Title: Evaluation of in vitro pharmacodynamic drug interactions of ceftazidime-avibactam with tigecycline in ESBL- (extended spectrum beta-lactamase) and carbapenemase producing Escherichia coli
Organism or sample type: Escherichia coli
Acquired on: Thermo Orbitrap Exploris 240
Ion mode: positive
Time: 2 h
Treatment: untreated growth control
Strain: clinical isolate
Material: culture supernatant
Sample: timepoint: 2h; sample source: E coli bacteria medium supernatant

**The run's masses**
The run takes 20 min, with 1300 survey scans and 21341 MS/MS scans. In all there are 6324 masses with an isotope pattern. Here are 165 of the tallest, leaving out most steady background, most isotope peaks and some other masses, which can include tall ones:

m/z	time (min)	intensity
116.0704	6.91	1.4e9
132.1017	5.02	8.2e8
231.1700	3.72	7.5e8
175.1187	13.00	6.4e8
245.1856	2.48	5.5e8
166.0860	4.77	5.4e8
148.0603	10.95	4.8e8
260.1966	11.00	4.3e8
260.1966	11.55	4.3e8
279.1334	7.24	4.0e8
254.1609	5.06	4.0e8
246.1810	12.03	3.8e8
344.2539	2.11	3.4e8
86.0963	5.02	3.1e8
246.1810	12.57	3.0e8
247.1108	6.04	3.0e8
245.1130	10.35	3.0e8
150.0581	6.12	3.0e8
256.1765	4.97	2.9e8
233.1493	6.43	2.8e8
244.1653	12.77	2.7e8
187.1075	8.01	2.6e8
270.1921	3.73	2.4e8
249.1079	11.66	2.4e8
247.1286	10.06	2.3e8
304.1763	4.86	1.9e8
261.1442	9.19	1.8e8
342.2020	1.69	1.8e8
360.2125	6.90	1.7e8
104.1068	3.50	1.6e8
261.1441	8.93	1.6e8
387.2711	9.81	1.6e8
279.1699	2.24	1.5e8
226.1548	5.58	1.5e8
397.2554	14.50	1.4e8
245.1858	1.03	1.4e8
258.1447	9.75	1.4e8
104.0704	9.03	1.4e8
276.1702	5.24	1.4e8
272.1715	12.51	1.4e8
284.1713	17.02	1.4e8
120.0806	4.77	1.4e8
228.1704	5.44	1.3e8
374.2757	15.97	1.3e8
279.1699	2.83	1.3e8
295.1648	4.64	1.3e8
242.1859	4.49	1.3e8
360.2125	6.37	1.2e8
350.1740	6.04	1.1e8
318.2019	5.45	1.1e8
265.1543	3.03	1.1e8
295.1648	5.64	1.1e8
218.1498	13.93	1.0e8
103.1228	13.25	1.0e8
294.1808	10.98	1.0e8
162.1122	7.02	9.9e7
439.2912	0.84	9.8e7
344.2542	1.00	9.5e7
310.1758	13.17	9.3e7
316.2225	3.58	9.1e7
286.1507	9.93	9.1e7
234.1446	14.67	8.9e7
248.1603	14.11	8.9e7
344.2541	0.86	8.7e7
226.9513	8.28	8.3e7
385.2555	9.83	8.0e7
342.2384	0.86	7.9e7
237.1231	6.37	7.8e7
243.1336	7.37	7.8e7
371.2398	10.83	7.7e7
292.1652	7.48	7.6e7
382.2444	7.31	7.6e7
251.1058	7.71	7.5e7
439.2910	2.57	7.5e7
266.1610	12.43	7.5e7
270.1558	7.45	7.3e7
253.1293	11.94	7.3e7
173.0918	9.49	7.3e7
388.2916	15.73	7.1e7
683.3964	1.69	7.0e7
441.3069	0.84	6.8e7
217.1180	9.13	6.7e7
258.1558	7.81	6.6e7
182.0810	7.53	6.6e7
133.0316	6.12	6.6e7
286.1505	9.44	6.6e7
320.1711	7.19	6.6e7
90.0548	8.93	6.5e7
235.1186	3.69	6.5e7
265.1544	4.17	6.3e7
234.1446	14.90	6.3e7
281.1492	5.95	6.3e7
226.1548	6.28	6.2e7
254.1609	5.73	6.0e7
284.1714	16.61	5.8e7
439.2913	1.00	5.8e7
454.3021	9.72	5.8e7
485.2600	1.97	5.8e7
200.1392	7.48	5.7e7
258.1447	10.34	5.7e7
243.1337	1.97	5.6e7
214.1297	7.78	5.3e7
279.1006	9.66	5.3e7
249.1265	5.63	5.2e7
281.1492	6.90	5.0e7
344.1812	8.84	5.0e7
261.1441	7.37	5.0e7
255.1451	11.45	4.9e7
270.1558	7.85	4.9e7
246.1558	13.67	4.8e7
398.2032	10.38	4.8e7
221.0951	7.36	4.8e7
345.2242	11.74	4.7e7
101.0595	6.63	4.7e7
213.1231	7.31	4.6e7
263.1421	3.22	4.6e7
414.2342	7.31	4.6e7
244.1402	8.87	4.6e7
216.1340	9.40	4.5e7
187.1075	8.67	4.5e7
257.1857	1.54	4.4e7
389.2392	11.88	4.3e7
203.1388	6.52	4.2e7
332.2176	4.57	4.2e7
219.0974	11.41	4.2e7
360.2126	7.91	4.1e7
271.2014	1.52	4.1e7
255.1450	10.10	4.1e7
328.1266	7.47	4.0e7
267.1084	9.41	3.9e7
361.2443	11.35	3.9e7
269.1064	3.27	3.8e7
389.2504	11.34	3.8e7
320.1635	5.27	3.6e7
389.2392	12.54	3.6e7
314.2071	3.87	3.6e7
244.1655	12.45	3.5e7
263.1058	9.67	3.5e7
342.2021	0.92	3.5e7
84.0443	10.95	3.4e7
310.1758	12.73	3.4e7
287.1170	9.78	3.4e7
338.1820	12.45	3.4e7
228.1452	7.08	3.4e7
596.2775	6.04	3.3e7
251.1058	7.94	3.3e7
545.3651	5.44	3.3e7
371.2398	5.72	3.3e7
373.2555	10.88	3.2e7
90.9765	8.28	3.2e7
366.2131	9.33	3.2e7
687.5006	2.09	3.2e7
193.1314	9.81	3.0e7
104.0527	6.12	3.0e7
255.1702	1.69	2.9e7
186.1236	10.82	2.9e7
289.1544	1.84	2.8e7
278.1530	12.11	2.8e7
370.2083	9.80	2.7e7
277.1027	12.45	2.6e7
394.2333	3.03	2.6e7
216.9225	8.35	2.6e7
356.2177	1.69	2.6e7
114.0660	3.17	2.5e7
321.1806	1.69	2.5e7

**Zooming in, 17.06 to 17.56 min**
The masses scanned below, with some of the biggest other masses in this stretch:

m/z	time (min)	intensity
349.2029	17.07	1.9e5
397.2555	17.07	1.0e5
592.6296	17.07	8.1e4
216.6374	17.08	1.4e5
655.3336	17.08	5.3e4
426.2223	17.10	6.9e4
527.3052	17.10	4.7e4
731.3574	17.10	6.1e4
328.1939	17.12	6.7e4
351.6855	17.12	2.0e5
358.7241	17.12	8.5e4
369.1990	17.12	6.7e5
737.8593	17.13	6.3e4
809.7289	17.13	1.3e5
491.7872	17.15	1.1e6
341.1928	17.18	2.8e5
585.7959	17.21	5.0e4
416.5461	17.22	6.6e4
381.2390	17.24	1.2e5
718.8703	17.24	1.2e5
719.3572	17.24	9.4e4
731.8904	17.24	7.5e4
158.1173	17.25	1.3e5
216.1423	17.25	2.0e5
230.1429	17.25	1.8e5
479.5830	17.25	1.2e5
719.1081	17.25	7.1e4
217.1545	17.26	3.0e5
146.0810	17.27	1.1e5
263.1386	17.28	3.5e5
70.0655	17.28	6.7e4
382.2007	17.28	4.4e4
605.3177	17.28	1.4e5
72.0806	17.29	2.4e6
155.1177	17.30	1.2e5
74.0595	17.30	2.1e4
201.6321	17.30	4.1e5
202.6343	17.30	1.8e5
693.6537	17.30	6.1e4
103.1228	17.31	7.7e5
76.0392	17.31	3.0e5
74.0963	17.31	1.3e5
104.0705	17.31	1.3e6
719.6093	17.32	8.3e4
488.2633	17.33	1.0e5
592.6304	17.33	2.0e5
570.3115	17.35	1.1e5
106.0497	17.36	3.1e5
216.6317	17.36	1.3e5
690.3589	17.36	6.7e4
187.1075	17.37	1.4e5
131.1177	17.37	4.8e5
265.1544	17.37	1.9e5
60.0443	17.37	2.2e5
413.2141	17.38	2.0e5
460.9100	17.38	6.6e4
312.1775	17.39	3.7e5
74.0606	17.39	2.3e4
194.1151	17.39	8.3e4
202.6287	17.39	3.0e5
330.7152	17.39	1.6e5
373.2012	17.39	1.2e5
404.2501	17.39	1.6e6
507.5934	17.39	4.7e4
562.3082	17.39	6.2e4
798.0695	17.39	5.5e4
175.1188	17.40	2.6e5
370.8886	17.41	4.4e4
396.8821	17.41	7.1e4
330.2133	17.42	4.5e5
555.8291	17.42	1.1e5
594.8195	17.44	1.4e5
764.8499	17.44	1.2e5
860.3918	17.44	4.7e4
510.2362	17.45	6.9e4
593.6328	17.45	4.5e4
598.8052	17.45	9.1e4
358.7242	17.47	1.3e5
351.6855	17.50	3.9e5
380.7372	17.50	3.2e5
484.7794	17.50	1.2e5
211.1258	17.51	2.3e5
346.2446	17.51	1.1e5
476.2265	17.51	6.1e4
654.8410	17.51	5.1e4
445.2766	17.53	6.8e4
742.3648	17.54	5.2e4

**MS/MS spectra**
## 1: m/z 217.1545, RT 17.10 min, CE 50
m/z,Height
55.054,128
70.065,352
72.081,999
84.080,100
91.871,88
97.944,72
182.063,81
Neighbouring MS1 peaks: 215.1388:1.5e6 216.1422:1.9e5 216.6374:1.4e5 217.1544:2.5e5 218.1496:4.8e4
C10H21N2O3+; most likely C10H20N2O3 as [M+H]+. No structure assigned. (p = 0.86).
Ranked candidates for C10H20N2O3 [M+H]+: Valylvaline, CC(C)C(N)C(=O)NC(C(=O)O)C(C)C (12%) | not listed (88%)
Assigned peaks: 84.080: C5H10N+ | 72.081: C4H10N+ | 70.065: C4H8N+ | 55.054: C4H7+

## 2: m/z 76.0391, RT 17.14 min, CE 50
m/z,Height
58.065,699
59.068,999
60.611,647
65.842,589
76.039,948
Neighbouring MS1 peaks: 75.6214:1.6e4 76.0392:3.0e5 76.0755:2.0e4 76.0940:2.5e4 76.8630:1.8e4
Tentative composition C2H6NO2+. Some main peaks are unassigned, so the spectrum may be mixed.

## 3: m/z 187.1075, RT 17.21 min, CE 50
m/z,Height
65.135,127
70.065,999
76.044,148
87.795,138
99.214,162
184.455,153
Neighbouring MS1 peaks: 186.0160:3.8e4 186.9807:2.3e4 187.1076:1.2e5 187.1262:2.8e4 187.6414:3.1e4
C8H15N2O3+; most likely C8H14N2O3 as [M+H]+. No structure assigned. A better scan would help confirm this. (p = 0.79).
Ranked candidates for C8H14N2O3 [M+H]+: Alanyl-proline, CC(N)C(=O)N1CCCC1C(=O)O (29%) | Methyl prolylglycinate, COC(=O)CNC(=O)C1CCCN1 (4%) | not listed (67%)
Assigned peaks: 70.065: C4H8N+

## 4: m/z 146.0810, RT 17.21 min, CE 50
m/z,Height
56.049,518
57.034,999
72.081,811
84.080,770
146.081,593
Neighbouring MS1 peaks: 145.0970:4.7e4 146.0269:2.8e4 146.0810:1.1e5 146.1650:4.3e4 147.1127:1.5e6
C6H12NO3+; most likely C6H11NO3 as [M+H]+. No structure assigned. (p = 0.85).
Assigned peaks: 146.081: C6H12NO3+ precursor | 84.080: C5H10N+ (CH2O3 lost) | 72.081: C4H10N+ (C2H2O3 lost) | 57.034: C3H5O+ (C3H7NO2 lost) | 56.049: C3H6N+ (C3H6O3 lost)

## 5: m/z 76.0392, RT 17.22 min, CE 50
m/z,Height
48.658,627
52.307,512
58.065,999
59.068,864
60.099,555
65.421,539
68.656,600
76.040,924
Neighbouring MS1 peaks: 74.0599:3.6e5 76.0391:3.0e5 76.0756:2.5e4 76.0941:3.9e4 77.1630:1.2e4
Tentative composition C2H6NO2+. Some main peaks are unassigned, so the spectrum may be mixed.

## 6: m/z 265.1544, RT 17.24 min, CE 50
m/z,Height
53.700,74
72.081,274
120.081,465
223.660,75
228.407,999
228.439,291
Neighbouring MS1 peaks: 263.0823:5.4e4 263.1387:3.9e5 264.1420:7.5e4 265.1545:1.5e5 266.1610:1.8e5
[M+H]+ of C14H20N2O3; probably Phenylalanylvaline, CC(C)C(NC(=O)C(N)Cc1ccccc1)C(=O)O or a near isomer. Some main peaks are unassigned, so the spectrum may be mixed.

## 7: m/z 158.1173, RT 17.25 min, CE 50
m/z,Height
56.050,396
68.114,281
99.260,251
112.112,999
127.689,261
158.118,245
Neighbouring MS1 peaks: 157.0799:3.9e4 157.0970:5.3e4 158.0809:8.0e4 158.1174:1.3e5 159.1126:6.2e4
Composition C8H16NO2+; not identified further. A better scan would help confirm this. (p = 0.98).
Assigned peaks: 158.118: C8H16NO2+ precursor | 112.112: C7H14N+ (CH2O2 lost) | 56.050: C3H6N+

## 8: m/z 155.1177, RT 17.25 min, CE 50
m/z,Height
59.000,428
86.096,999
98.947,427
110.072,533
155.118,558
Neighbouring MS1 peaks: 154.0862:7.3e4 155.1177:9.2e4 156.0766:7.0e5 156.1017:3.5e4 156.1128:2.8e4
C8H15N2O+; most likely C8H14N2O as [M+H]+. No structure assigned. (p = 0.81).
Assigned peaks: 155.118: C8H15N2O+ precursor | 86.096: C5H12N+ (C3H3NO lost)

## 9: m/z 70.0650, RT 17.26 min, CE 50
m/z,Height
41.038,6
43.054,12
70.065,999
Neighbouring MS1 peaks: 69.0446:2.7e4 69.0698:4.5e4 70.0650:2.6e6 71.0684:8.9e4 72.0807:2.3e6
Composition C4H8N+; not identified further. (p = 0.98).
Assigned peaks: 70.065: C4H8N+ precursor | 43.054: C3H7+ (HCN lost) | 41.038: C3H5+ (CH3N lost)

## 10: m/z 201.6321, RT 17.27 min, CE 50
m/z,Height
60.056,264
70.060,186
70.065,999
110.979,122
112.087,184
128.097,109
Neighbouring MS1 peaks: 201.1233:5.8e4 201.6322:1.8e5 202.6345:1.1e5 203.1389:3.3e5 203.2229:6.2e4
No confident formula. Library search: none.

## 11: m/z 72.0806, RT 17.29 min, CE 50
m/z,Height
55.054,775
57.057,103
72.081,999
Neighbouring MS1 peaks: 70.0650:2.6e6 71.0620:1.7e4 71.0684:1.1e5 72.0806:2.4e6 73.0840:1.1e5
Composition C4H10N+; not identified further. (p = 1.00).
Assigned peaks: 72.081: C4H10N+ precursor | 55.054: C4H7+ (NH3 lost)

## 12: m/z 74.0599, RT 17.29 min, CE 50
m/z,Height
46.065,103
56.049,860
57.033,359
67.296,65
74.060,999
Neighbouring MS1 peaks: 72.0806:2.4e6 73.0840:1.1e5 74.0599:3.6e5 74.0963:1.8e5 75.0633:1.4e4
Composition C3H8NO+; not identified further. Possibly formed in the source. (p = 1.00).
Assigned peaks: 74.060: C3H8NO+ precursor | 57.033: C3H5O+ (NH3 lost) | 56.049: C3H6N+ (H2O lost) | 46.065: C2H8N+ (CO lost)

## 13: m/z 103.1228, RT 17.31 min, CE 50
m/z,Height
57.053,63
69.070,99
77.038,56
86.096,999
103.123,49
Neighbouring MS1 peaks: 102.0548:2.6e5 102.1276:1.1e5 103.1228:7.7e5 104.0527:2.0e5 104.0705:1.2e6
Likely Cadaverine, NCCCCCN (C5H14N2, [M+H]+). (p = 0.86).
Ranked candidates for C5H14N2 [M+H]+: Cadaverine, NCCCCCN (86%) | not listed (14%)
Assigned peaks: 103.123: C5H15N2+ precursor | 86.096: C5H12N+ (NH3 lost)

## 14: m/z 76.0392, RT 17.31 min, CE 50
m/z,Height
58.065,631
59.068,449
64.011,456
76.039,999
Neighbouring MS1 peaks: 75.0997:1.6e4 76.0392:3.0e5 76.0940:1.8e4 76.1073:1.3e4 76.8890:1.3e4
Tentative composition C2H6NO2+.

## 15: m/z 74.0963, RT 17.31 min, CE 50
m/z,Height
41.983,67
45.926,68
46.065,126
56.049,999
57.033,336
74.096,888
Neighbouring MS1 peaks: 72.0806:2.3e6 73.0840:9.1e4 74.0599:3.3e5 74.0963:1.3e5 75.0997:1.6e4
Tentative composition C4H12N+. The spectrum may be mixed.

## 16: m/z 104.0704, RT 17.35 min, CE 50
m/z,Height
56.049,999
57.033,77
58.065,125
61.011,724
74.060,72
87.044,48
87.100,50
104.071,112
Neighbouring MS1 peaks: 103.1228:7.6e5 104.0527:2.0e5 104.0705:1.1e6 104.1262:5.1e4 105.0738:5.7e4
C4H10NO2+; most likely C4H9NO2 as [M+H]+. No structure assigned. (p = 0.86).
Ranked candidates for C4H9NO2 [M+H]+: (3-aminooxetan-3-yl)methanol, NC1(CO)COC1 (11%) | not listed (89%)
Assigned peaks: 104.071: C4H10NO2+ precursor | 87.044: C4H7O2+ (NH3 lost) | 74.060: C3H8NO+ (CH2O lost) | 58.065: C3H8N+ (CH2O2 lost) | 57.033: C3H5O+ (CH5NO lost) | 56.049: C3H6N+ (CH4O2 lost)

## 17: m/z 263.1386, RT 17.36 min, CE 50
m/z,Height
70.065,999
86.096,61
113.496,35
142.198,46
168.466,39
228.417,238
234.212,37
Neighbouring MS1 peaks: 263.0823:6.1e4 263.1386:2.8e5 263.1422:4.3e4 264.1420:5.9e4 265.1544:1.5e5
Tentative composition C14H19N2O3+. (p = 0.52).
Ranked candidates for C14H18N2O3 [M+H]+: Prolylyphenylalanine, O=C(O)C(Cc1ccccc1)NC(=O)C1CCCN1 (28%) | not listed (72%)
Assigned peaks: 86.096: C5H12N+ | 70.065: C4H8N+

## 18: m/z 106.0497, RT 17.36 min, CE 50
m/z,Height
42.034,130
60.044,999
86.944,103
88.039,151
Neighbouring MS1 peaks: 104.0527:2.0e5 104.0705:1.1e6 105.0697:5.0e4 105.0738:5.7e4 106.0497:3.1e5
Likely SERINE, NC(CO)C(=O)O (C3H7NO3, [M+H]+). (p = 0.72).
Ranked candidates for C3H7NO3 [M+H]+: SERINE, NC(CO)C(=O)O (72%) | not listed (28%)
Assigned peaks: 88.039: C3H6NO2+ (H2O lost) | 60.044: C2H6NO+ (CH2O2 lost) | 42.034: C2H4N+ (CH2O2 + H2O lost)

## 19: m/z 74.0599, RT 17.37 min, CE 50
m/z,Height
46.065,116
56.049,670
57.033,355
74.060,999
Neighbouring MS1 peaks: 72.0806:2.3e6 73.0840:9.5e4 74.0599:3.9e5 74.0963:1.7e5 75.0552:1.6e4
Composition C3H8NO+; not identified further. Possibly formed in the source. (p = 1.00).
Assigned peaks: 74.060: C3H8NO+ precursor | 57.033: C3H5O+ (NH3 lost) | 56.049: C3H6N+ (H2O lost) | 46.065: C2H8N+ (CO lost)

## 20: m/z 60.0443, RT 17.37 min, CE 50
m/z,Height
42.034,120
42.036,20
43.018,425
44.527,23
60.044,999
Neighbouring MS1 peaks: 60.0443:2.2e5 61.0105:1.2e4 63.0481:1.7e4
Composition C2H6NO+; not identified further. Possibly formed in the source. (p = 1.00).
Assigned peaks: 60.044: C2H6NO+ precursor | 43.018: C2H3O+ (NH3 lost) | 42.034: C2H4N+ (H2O lost)

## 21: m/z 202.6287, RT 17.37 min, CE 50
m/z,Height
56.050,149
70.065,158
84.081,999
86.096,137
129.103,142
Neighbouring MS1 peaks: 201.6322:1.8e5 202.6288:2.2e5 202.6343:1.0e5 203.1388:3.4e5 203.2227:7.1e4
No confident formula. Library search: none.

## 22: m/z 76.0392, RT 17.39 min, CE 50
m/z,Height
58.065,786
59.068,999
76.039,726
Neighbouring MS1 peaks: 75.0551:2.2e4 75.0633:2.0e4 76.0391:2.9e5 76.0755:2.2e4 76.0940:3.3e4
Tentative composition C2H6NO2+. Some main peaks are unassigned, so the spectrum may be mixed.

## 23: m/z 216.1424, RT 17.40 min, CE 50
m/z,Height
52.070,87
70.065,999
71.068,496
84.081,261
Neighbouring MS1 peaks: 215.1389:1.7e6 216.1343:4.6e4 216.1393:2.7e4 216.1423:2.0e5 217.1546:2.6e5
[M+H]+ of C10H18N2O3; probably H-Pro-Val-OH, CC(C)C(NC(=O)C1CCCN1)C(=O)O or a near isomer. (p = 0.73) Class: Carboxylic acids and derivatives. The selected precursor is its M+1 isotope peak. The spectrum may be mixed.

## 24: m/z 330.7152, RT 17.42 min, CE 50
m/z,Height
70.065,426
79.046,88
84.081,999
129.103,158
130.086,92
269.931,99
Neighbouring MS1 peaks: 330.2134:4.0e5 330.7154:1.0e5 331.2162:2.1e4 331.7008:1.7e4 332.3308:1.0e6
Small ions: 130.086 C6H12NO2+, 129.103 C6H13N2O+, 84.081 C5H10N+, 70.065 C4H8N+. No confident formula. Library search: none.

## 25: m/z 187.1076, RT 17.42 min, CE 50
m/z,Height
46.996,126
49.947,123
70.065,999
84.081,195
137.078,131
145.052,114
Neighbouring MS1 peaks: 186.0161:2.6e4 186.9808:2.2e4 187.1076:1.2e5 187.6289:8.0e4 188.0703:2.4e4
C8H15N2O3+; most likely C8H14N2O3 as [M+H]+. No structure assigned. (p = 0.74).
Ranked candidates for C8H14N2O3 [M+H]+: Alanyl-proline, CC(N)C(=O)N1CCCC1C(=O)O (35%) | Methyl prolylglycinate, COC(=O)CNC(=O)C1CCCN1 (3%) | not listed (62%)
Assigned peaks: 84.081: C5H10N+ | 70.065: C4H8N+

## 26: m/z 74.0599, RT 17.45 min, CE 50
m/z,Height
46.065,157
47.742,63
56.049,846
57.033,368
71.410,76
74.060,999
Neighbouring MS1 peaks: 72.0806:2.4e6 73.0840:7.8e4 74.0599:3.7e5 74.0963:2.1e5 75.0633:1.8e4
C3H8NO+; most likely C3H7NO as [M+H]+. No structure assigned. (p = 0.89).
Ranked candidates for C3H7NO [M+H]+: Aminoacetone, CC(=O)CN (39%) | Propanamide, CCC(N)=O (9%) | 2-aminoprop-2-en-1-ol, C=C(N)CO (3%) | not listed (49%)
Assigned peaks: 74.060: C3H8NO+ precursor | 57.033: C3H5O+ (NH3 lost) | 56.049: C3H6N+ (H2O lost) | 46.065: C2H8N+ (CO lost)

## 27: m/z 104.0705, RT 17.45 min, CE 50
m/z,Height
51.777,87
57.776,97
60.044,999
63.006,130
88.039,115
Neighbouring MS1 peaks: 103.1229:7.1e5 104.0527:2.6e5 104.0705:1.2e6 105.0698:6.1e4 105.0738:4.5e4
C4H10NO2+; most likely C4H9NO2 as [M+H]+. No structure assigned. (p = 0.82).
Ranked candidates for C4H6O2 [M+NH4]+: CC(=O)C(C)=O (13%) | not listed (87%)
Assigned peaks: 88.039: C3H6NO2+ (CH4 lost) | 60.044: C2H6NO+ (C2H4O lost)

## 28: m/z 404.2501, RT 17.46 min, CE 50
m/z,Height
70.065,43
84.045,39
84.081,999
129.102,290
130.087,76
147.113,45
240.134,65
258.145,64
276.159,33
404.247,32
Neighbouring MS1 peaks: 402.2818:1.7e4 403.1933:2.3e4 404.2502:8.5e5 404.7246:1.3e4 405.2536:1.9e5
Tentatively lysylglutamyllysine, NCCCCC(N)C(=O)NC(CCC(=O)O)C(=O)NC(CCCCN)C(=O)O or a related isomer (C17H33N5O6, [M+H]+). (p = 0.66).
Assigned peaks: 404.247: C17H34N5O6+ precursor | 258.145: C11H20N3O4+ | 240.134: C11H18N3O3+ | 147.113: C6H15N2O2+ | 130.087: C6H12NO2+ | 129.102: C6H13N2O+ | 84.081: C5H10N+ | 70.065: C4H8N+

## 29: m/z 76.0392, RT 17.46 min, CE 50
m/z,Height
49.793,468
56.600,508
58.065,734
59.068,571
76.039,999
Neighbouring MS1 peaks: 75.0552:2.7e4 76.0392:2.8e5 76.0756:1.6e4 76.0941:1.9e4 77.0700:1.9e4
Tentative composition C2H6NO2+. Some main peaks are unassigned, so the spectrum may be mixed.

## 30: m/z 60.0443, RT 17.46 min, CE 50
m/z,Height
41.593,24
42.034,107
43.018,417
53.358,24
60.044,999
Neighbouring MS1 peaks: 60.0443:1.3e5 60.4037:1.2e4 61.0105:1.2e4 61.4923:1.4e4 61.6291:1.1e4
Tentatively Acetamide, CC(N)=O or a related isomer (C2H5NO, [M+H]+). (p = 0.52).
Ranked candidates for C2H5NO [M+H]+: Acetamide, CC(N)=O (48%) | not listed (52%)
Assigned peaks: 60.044: C2H6NO+ precursor | 43.018: C2H3O+ (NH3 lost) | 42.034: C2H4N+ (H2O lost)

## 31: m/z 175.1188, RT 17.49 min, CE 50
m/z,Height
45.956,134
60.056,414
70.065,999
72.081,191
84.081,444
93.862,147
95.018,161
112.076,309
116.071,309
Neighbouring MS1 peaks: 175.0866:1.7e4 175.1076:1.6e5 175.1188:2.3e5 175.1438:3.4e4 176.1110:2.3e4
Likely Arginine, NC(N)=NCCCC(N)C(=O)O (C6H14N4O2, [M+H]+). (p = 0.74). Class: Carboxylic acids and derivatives.
Ranked candidates for C6H14N4O2 [M+H]+: Arginine, NC(N)=NCCCC(N)C(=O)O (74%) | not listed (26%)
Assigned peaks: 116.071: C5H10NO2+ from *CCCC(N)C(=O)O | 84.081: C5H10N+ (CH5N3O2 lost) | 72.081: C4H10N+ | 70.065: C4H8N+

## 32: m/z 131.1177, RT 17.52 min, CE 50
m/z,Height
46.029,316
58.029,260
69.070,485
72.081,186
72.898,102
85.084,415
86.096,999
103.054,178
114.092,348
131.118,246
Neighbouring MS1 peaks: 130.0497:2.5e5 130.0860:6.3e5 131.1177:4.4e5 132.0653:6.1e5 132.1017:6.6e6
C6H15N2O+; most likely C6H14N2O as [M+H]+. No structure assigned. (p = 0.97).
Ranked candidates for C6H14N2O [M+H]+: N-(5-aminopentyl)formamide, NCCCCCNC=O (45%) | not listed (55%)
Assigned peaks: 131.118: C6H15N2O+ precursor | 114.092: C6H12NO+ (NH3 lost) | 86.096: C5H12N+ (CH3NO lost) | 72.081: C4H10N+ (C2H5NO lost) | 69.070: C5H9+ (CH6N2O lost) | 58.029: C2H4NO+ (C4H11N lost) | 46.029: CH4NO+ (C5H11N lost)

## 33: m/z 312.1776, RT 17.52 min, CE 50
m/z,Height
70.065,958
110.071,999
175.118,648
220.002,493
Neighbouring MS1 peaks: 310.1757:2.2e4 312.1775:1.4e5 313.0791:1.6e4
C12H22N7O3+; most likely C12H21N7O3 as [M+H]+. No structure assigned. (p = 0.98).
Ranked candidates for C12H21N7O3 [M+H]+: histidylarginine, NC(N)=NCCCC(NC(=O)C(N)Cc1cnc[nH]1)C(=O)O (21%) | arginylhistidine, N=C(N)NCCCC(N)C(=O)NC(Cc1cnc[nH]1)C(=O)O (15%) | NC(N)=NCCCC(N)C(=O)n1cnc(CC(N)C(=O)O)c1 (4%) | not listed (60%)
Assigned peaks: 175.118: C6H15N4O2+ | 110.071: C5H8N3+ | 70.065: C4H8N+

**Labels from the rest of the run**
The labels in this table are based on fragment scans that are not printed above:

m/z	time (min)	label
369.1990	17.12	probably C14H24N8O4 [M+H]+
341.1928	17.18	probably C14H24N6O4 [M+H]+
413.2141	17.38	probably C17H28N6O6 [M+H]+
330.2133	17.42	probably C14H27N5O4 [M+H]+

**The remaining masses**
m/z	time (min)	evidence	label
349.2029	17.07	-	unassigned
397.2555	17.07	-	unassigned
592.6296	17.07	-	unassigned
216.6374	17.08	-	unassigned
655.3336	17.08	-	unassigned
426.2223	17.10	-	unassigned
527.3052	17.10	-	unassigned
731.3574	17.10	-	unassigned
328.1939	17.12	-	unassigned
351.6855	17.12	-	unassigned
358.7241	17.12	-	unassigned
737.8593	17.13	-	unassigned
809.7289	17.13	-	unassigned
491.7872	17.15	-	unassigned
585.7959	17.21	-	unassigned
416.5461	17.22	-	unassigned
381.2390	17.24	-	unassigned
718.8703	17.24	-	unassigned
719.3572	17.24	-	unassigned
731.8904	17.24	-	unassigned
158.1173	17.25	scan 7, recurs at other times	probably C8H16NO2+ (perhaps background, or a peak's tail)
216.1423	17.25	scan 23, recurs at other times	perhaps an isotope peak of C10H19N2O3+ (perhaps background, or a peak's tail)
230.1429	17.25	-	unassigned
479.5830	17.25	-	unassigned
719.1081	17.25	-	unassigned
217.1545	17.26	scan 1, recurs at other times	probably C10H20N2O3 [M+H]+ (perhaps background, or a peak's tail)
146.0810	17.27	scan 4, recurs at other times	probably C6H11NO3 [M+H]+ (perhaps background, or a peak's tail)
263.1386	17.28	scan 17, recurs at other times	tentatively C14H19N2O3+ (perhaps background, or a peak's tail)
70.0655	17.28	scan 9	C4H8N+
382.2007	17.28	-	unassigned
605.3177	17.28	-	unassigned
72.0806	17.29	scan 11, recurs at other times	C4H10N+ (perhaps background, or a peak's tail)
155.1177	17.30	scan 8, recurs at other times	probably C8H14N2O [M+H]+ (perhaps background, or a peak's tail)
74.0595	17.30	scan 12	C3H8NO+
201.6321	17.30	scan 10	unassigned
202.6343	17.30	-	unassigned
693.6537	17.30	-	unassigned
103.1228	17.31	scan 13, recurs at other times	likely Cadaverine, C5H14N2 [M+H]+ (perhaps background, or a peak's tail)
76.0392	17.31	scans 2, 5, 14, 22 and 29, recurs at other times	tentatively C2H6NO2+ (the spectrum may be mixed) (perhaps background, or a peak's tail)
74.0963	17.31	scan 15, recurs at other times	tentatively C4H12N+ (the spectrum may be mixed) (perhaps background, or a peak's tail)
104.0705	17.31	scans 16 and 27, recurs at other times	probably C4H9NO2 [M+H]+ (perhaps background, or a peak's tail)
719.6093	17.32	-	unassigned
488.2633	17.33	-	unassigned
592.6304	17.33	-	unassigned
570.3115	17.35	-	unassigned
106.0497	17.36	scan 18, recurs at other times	likely SERINE, C3H7NO3 [M+H]+ (perhaps background, or a peak's tail)
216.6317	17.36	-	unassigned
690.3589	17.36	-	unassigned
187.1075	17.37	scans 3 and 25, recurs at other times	probably C8H14N2O3 [M+H]+ (perhaps background, or a peak's tail)
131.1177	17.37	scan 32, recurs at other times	probably C6H14N2O [M+H]+ (perhaps background, or a peak's tail)
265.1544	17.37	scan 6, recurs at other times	likely Phenylalanylvaline or an isomer, C14H20N2O3 [M+H]+ (the spectrum may be mixed) (perhaps background, or a peak's tail)
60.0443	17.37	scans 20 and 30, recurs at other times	tentatively Acetamide or an isomer, C2H5NO [M+H]+ (perhaps background, or a peak's tail)
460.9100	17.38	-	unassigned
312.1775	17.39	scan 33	probably C12H21N7O3 [M+H]+
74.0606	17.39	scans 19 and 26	probably C3H7NO [M+H]+
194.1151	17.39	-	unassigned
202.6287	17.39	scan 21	unassigned
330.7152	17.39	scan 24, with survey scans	probably an isotope peak of 330.2133
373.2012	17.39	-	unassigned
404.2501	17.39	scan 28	tentatively lysylglutamyllysine or an isomer, C17H33N5O6 [M+H]+
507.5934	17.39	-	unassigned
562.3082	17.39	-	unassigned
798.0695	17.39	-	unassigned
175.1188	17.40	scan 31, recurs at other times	likely Arginine, C6H14N4O2 [M+H]+ (perhaps background, or a peak's tail)
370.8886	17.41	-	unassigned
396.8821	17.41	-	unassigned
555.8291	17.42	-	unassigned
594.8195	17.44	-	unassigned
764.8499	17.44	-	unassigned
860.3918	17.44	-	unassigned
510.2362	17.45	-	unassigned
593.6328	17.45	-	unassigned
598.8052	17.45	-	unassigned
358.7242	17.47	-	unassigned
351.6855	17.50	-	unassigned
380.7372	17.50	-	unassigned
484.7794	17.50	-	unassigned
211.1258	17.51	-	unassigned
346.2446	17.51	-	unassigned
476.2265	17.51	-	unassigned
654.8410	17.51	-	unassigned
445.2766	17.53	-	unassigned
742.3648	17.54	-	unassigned